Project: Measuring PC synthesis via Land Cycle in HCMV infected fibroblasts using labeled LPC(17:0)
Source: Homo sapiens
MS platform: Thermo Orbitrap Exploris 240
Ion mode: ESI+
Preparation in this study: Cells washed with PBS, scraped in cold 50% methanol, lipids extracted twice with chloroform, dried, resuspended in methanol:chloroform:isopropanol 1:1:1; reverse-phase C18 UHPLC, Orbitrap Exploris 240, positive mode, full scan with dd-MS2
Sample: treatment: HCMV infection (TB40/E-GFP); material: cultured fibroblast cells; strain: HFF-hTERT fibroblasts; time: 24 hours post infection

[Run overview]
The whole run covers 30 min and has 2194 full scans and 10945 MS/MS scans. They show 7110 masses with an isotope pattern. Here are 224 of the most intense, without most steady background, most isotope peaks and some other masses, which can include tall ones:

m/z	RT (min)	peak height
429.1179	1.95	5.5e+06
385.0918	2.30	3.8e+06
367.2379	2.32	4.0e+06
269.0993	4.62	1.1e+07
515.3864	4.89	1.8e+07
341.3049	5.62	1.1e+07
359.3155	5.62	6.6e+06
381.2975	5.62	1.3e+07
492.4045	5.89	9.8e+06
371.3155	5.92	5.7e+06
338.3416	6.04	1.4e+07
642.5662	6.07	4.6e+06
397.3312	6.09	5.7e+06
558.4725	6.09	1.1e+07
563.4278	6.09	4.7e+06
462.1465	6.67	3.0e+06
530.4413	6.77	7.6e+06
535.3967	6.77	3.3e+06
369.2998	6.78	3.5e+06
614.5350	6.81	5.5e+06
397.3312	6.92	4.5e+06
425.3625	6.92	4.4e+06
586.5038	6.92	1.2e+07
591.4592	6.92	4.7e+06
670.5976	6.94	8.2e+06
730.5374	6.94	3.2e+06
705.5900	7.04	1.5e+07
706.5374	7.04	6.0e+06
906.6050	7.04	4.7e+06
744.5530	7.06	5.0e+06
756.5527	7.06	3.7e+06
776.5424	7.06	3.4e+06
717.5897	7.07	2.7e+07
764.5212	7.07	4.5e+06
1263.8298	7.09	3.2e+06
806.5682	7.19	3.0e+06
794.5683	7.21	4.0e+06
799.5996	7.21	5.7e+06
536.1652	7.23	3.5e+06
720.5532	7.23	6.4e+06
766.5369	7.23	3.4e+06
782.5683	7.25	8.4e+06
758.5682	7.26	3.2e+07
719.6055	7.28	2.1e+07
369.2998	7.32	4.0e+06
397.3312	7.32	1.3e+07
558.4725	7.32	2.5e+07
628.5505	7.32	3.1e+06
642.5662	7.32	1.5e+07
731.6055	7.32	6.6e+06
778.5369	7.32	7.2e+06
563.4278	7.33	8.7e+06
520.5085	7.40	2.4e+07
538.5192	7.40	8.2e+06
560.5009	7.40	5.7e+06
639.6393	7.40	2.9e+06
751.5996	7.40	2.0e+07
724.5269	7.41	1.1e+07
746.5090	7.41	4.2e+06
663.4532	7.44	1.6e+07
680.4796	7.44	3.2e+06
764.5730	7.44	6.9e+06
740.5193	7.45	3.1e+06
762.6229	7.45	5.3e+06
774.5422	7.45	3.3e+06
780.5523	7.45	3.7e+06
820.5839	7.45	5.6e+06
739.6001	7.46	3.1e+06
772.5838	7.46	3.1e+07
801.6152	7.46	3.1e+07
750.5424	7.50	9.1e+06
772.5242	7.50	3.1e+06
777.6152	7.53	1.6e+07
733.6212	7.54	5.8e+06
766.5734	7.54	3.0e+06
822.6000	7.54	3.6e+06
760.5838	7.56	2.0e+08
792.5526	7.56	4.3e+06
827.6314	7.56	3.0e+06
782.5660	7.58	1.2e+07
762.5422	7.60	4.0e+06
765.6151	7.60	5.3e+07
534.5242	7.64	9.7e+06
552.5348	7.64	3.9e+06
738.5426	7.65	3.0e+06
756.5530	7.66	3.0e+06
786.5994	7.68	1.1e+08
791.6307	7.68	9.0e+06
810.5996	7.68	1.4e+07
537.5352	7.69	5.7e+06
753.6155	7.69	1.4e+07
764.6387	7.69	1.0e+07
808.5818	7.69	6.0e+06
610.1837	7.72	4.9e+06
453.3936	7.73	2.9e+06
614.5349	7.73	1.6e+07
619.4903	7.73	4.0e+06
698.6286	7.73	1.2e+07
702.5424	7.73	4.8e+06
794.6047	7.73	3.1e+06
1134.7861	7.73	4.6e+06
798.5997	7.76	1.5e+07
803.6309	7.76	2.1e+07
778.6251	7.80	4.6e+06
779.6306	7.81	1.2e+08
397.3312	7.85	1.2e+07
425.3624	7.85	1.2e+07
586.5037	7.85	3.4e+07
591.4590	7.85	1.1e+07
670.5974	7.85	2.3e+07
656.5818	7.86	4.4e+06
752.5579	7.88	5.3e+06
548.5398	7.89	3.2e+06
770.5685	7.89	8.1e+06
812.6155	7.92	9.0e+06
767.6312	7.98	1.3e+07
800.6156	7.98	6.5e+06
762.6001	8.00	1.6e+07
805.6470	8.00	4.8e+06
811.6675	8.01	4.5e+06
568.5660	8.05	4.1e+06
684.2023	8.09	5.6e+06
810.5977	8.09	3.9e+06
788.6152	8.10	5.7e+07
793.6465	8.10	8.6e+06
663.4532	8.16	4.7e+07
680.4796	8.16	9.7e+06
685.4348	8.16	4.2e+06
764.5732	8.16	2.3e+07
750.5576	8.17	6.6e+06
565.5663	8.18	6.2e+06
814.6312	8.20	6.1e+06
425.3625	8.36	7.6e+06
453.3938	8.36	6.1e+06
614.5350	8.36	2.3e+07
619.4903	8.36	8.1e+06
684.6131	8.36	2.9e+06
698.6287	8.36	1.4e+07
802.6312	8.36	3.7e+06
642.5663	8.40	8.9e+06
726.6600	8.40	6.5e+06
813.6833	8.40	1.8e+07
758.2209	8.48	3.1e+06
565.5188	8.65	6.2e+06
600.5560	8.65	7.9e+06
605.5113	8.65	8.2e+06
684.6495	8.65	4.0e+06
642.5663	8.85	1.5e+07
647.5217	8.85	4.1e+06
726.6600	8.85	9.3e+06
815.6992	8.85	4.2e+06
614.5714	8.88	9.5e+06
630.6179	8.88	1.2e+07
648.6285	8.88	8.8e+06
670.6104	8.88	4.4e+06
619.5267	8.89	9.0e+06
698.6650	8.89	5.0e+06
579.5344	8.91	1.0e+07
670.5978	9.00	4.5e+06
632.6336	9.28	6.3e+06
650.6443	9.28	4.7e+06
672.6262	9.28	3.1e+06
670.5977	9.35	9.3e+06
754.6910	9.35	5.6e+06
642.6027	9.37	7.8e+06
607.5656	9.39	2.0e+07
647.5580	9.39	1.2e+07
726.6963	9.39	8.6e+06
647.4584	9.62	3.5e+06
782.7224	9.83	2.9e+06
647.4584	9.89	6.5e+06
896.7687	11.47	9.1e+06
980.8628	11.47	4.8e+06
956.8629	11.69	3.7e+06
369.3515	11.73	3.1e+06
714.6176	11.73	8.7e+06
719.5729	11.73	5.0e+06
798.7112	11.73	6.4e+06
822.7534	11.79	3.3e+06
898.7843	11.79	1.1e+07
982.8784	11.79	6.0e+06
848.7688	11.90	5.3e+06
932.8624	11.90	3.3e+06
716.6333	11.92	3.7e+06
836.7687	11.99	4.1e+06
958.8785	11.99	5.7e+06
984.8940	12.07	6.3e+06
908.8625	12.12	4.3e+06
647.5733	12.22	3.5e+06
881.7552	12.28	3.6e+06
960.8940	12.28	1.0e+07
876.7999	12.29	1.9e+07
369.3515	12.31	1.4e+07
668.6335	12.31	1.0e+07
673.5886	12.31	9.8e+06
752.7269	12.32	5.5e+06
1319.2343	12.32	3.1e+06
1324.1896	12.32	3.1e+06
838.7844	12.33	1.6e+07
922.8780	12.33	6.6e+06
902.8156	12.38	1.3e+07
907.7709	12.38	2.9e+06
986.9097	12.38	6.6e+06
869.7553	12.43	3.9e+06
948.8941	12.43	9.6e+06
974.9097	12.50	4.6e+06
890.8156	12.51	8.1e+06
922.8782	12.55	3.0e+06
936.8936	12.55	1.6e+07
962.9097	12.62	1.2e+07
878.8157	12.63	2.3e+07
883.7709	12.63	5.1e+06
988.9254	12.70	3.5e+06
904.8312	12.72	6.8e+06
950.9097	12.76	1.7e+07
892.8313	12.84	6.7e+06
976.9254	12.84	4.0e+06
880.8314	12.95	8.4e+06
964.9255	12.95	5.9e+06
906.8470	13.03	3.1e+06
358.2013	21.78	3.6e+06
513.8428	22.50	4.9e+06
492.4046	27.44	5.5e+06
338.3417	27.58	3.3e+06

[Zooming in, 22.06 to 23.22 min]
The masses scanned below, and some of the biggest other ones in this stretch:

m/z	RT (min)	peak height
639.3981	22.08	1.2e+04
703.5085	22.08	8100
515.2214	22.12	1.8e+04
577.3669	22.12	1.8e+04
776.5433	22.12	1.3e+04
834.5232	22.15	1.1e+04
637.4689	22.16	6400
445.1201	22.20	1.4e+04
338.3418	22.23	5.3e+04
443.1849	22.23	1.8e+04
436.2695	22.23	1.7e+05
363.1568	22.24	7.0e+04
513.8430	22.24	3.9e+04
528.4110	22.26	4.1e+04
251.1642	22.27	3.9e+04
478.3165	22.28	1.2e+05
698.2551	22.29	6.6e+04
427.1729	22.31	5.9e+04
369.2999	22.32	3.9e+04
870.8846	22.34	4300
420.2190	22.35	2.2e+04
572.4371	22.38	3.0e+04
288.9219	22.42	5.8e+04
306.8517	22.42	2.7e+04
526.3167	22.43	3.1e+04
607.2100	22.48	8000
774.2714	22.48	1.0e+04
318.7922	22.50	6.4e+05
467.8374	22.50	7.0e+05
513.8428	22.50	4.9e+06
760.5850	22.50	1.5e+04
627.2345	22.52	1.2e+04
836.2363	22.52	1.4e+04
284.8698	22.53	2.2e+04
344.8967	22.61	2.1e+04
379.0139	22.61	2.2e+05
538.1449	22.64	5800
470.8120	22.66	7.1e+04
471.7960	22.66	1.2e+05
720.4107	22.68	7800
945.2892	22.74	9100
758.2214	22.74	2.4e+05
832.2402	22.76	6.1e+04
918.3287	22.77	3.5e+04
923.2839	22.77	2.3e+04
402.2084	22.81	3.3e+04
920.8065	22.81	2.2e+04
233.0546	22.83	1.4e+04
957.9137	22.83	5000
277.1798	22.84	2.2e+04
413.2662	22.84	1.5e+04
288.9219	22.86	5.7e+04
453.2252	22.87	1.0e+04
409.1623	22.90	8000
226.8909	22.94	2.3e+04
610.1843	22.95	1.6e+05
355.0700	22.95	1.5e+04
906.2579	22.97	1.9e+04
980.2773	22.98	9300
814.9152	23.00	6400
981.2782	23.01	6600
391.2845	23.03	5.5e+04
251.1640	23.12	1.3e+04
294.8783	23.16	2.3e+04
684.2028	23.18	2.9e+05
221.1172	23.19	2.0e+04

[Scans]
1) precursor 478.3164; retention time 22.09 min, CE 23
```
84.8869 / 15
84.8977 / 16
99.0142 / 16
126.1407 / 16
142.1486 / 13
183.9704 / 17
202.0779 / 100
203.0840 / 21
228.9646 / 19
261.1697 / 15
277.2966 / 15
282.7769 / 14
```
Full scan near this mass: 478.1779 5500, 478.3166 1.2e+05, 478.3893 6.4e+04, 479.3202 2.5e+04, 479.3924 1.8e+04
Formula candidates: C27H44NO6+ 0.21. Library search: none.

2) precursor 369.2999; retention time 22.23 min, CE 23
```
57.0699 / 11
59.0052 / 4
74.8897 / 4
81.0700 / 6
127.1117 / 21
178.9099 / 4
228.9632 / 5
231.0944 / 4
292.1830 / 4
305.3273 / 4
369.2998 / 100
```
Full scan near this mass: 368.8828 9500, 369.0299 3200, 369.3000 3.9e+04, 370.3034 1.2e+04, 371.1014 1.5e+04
Ion formula probably C22H41O4+. Estimated probability 0.83.
Possible structures for C22H40O4 [M+H]+ (probability):
- [3-(2-methylheptanoyloxy)cyclohexyl] 2-methylheptanoate, CCCCCC(C)C(=O)OC1CCCC(OC(=O)C(C)CCCCC)C1 (14%)
- [2-(2-propylpentanoyloxy)cyclohexyl] 2-propylpentanoate, CCCC(CCC)C(=O)OC1CCCCC1OC(=O)C(CCC)CCC (9%)
- [2-(2-methylheptanoyloxy)cyclohexyl] 2-methylheptanoate, CCCCCC(C)C(=O)OC1CCCCC1OC(=O)C(C)CCCCC (8%)
- [2-(2-ethylhexanoyloxy)cyclohexyl] 2-ethylhexanoate, CCCCC(CC)C(=O)OC1CCCCC1OC(=O)C(CC)CCCC (7%)
- (4-octanoyloxycyclohexyl) octanoate, CCCCCCCC(=O)OC1CCC(OC(=O)CCCCCCC)CC1 (6%)
- not listed (56%)
Fragment ions:
- 369.2998 C22H41O4+ (precursor)
- 127.1117 C8H15O+
- 81.0700 C6H9+
- 57.0699 C4H9+

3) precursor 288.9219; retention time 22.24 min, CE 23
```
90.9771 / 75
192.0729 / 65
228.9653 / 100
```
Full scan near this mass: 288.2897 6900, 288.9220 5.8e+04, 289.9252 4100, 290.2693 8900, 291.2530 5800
Likely inorganic or metal-containing ion. This scan alone may not settle the call. Estimated probability 0.78.

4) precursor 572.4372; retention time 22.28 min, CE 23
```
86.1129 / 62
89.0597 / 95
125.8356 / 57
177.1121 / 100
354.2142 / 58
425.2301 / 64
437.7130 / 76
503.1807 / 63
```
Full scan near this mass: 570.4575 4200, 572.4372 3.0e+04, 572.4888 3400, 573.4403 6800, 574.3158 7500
Ion formula probably C28H62NO10+. This scan alone may not settle the call. Much of the strong signal is not assigned to this ion.

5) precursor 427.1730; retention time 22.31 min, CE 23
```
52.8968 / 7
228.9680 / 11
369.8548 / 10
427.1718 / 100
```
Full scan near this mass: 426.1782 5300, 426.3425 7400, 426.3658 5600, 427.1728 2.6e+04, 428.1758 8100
Ion formula probably C22H28NaO7+. This ion alone may not settle the call.

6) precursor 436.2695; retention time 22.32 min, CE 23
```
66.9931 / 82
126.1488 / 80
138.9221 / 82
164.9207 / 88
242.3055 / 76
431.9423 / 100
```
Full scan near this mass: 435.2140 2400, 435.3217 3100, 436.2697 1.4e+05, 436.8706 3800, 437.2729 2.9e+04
Ion formula probably C24H38NO6+. This ion alone may not settle the call. Much of the strong signal is not assigned to this ion.

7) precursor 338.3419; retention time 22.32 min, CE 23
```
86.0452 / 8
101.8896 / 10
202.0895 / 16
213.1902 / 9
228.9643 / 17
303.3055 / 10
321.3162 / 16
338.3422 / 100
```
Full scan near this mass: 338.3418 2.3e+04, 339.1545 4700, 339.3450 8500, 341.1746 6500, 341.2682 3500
Ion formula probably C22H44NO+.

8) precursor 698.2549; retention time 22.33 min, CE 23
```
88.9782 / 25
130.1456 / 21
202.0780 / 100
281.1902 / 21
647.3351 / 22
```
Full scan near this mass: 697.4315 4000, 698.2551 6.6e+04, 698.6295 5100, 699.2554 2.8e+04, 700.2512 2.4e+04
Formula candidates: C32H45NO14P+ 0.19. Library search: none.

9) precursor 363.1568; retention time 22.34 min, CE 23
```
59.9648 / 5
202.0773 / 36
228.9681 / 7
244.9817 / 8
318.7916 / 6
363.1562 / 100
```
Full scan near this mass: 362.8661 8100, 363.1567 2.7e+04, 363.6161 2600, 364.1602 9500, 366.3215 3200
Ion formula probably C21H24NaO4+. This ion alone may not settle the call.

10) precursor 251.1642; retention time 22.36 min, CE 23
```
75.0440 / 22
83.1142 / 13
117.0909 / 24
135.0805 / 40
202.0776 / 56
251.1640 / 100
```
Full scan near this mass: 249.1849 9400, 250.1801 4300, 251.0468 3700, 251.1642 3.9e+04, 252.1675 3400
Ion formula probably C15H23O3+. Estimated probability 0.56.
Fragment ions:
- 251.1640 C15H23O3+ (precursor)
- 135.0805 C9H11O+
- 117.0909 C6H13O2+
- 75.0440 C3H7O2+

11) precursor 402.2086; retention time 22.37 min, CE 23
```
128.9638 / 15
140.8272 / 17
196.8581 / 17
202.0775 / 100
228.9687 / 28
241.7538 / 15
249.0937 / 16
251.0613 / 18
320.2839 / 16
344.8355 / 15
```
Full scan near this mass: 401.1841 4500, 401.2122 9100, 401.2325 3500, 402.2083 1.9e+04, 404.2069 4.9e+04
Formula candidates: C23H32NO3S+ 0.22. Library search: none.

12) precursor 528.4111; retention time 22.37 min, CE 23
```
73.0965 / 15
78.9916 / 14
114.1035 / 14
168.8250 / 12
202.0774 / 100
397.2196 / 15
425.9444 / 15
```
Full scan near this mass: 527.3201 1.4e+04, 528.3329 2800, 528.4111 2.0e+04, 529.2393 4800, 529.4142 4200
Ion formula C26H58NO9+; adduct and structure open. This scan alone may not settle the call.

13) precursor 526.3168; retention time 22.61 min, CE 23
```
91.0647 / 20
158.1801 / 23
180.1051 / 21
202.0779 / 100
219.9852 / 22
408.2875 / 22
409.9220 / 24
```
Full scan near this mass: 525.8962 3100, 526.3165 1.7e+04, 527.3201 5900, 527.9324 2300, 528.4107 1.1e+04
Formula candidates: C26H49NNaO6S+ 0.10. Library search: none.

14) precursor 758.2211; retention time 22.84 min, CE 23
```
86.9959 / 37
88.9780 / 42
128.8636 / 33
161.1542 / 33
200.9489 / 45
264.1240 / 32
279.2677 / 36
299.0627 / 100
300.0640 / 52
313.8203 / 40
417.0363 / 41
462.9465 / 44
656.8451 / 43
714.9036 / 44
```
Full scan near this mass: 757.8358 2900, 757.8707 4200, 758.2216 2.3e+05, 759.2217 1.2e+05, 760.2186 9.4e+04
Likely siloxane background ion. This scan alone may not settle the call. Estimated probability 0.93.

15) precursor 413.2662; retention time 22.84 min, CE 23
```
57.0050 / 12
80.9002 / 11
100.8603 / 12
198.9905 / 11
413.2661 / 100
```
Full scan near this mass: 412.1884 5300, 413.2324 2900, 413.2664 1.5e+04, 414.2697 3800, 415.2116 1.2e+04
Ion formula probably C24H38NaO4+. This scan alone may not settle the call.

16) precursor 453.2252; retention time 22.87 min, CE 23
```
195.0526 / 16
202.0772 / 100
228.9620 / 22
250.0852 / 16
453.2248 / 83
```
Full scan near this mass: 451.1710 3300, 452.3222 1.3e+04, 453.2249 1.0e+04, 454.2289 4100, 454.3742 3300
Ion formula probably C25H34NaO6+. This ion alone may not settle the call. Estimated probability 0.59.
Fragment ions:
- 453.2248 C25H34NaO6+ (precursor)
- 202.0772 C16H10+•

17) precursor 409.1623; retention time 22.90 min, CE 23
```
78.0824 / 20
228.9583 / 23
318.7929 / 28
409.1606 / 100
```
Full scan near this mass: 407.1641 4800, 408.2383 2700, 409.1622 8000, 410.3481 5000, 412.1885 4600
Ion formula probably C22H26NaO6+. This ion alone may not settle the call.

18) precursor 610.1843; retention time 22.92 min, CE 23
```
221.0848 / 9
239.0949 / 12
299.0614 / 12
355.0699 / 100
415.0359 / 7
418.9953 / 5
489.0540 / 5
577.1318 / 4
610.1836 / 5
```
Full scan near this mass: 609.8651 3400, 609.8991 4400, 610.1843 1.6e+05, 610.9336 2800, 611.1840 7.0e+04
Likely siloxane background ion. Estimated probability 0.95.

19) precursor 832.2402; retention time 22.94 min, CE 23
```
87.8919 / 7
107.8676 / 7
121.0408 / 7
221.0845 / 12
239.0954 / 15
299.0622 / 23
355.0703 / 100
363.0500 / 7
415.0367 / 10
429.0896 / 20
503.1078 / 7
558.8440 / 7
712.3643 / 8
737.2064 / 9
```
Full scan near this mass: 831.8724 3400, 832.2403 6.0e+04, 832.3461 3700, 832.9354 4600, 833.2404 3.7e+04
Likely siloxane background ion. Estimated probability 0.95.

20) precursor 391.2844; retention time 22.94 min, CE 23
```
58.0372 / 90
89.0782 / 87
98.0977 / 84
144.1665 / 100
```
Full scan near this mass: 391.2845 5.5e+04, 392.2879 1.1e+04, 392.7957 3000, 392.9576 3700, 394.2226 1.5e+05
Ion formula probably C24H39O4+. This scan alone may not settle the call. Much of the strong signal is not assigned to this ion.

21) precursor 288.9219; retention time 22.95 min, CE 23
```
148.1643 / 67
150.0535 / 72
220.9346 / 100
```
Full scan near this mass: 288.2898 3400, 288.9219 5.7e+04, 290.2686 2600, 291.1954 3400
Likely inorganic or metal-containing ion. This scan alone may not settle the call. Estimated probability 0.78.

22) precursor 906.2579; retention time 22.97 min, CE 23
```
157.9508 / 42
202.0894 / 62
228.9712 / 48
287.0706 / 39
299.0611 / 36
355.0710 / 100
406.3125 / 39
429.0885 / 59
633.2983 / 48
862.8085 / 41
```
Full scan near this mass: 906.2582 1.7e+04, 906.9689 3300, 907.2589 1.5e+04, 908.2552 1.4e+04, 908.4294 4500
Likely siloxane background ion. This scan alone may not settle the call. Estimated probability 0.93.

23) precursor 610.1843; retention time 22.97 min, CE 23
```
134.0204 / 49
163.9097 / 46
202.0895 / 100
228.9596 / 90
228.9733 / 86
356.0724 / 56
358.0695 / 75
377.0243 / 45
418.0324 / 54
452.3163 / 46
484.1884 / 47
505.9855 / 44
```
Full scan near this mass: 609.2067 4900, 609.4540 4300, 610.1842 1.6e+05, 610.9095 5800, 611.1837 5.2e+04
Likely siloxane background ion. This scan alone may not settle the call. Estimated probability 0.93.

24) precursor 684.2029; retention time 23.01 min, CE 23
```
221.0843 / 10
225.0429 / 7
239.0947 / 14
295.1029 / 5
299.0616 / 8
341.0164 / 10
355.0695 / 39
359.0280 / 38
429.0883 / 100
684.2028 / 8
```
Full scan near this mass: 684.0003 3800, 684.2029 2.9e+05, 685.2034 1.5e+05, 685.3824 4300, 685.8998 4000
Likely siloxane background ion. Estimated probability 0.95.

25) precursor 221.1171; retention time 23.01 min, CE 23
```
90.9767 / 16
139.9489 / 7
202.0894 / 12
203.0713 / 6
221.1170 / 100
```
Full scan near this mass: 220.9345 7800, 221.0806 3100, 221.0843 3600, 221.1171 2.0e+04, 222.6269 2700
Ion formula probably C13H17O3+.

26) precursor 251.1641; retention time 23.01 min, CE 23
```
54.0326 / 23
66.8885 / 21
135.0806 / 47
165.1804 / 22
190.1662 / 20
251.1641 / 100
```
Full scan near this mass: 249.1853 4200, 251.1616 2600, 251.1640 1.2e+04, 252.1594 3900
Ion formula probably C15H23O3+.

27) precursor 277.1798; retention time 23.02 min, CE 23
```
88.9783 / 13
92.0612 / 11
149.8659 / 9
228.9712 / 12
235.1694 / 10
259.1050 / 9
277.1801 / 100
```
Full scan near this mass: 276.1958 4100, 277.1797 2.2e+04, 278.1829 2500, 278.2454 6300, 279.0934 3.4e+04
Ion formula probably C17H25O3+. This scan alone may not settle the call.

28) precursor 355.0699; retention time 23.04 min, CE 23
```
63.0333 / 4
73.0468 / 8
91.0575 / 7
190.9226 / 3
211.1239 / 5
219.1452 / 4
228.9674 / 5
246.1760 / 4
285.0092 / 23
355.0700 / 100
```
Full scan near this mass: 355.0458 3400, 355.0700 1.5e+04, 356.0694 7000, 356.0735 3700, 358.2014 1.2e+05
Likely siloxane background ion. Estimated probability 0.95.

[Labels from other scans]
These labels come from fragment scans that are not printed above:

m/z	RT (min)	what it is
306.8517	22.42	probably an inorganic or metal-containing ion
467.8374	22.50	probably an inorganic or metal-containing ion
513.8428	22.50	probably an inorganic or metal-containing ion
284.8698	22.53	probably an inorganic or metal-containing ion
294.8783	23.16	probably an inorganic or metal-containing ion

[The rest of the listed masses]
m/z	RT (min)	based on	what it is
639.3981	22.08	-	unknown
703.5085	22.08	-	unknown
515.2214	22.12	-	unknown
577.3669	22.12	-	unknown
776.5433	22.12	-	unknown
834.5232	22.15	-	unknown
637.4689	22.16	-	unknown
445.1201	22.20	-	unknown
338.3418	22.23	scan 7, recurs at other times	tentatively C22H44NO+ (perhaps background, or a peak's tail)
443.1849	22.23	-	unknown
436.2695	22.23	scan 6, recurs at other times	tentatively C24H38NO6+ (the spectrum may be mixed) (perhaps background, or a peak's tail)
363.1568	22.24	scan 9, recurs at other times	tentatively C21H24NaO4+ (perhaps background, or a peak's tail)
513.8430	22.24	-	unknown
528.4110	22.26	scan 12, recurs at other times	probably C26H58NO9+ (perhaps background, or a peak's tail)
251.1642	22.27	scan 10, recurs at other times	tentatively C15H23O3+ (perhaps background, or a peak's tail)
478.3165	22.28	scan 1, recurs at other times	unknown (perhaps background, or a peak's tail)
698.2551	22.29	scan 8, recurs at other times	unknown (perhaps background, or a peak's tail)
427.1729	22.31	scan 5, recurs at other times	tentatively C22H28NaO7+ (perhaps background, or a peak's tail)
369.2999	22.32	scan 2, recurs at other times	tentatively C22H41O4+ (perhaps background, or a peak's tail)
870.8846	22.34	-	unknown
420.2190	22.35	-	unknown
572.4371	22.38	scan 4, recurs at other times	tentatively C28H62NO10+ (the spectrum may be mixed) (perhaps background, or a peak's tail)
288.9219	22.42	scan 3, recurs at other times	probably an inorganic or metal-containing ion (perhaps background, or a peak's tail)
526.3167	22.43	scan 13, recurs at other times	unknown (perhaps background, or a peak's tail)
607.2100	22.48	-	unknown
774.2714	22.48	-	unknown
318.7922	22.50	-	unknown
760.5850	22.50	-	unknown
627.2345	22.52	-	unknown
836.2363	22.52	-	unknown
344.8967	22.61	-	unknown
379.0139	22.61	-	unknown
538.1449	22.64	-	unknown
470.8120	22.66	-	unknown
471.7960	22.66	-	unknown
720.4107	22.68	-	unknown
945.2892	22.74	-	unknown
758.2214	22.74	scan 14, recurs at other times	probably a siloxane background ion (perhaps background, or a peak's tail)
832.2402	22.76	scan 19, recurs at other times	probably a siloxane background ion (perhaps background, or a peak's tail)
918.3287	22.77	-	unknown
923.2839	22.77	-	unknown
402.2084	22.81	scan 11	unknown
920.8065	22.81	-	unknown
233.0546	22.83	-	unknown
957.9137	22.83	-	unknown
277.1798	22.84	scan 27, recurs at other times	tentatively C17H25O3+ (perhaps background, or a peak's tail)
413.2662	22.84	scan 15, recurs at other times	tentatively C24H38NaO4+ (perhaps background, or a peak's tail)
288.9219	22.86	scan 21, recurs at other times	probably an inorganic or metal-containing ion (perhaps background, or a peak's tail)
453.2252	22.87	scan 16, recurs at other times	tentatively C25H34NaO6+ (perhaps background, or a peak's tail)
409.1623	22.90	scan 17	tentatively C22H26NaO6+
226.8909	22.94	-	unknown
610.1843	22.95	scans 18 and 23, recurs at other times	probably a siloxane background ion (perhaps background, or a peak's tail)
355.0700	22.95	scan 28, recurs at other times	probably a siloxane background ion (perhaps background, or a peak's tail)
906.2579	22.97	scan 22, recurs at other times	probably a siloxane background ion (perhaps background, or a peak's tail)
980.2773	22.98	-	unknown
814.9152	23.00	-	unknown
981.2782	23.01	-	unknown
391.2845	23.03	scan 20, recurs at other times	tentatively C24H39O4+ (the spectrum may be mixed) (perhaps background, or a peak's tail)
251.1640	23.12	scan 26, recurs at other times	tentatively C15H23O3+ (perhaps background, or a peak's tail)
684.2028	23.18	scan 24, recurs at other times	probably a siloxane background ion (perhaps background, or a peak's tail)
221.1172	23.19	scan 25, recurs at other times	tentatively C13H17O3+ (perhaps background, or a peak's tail)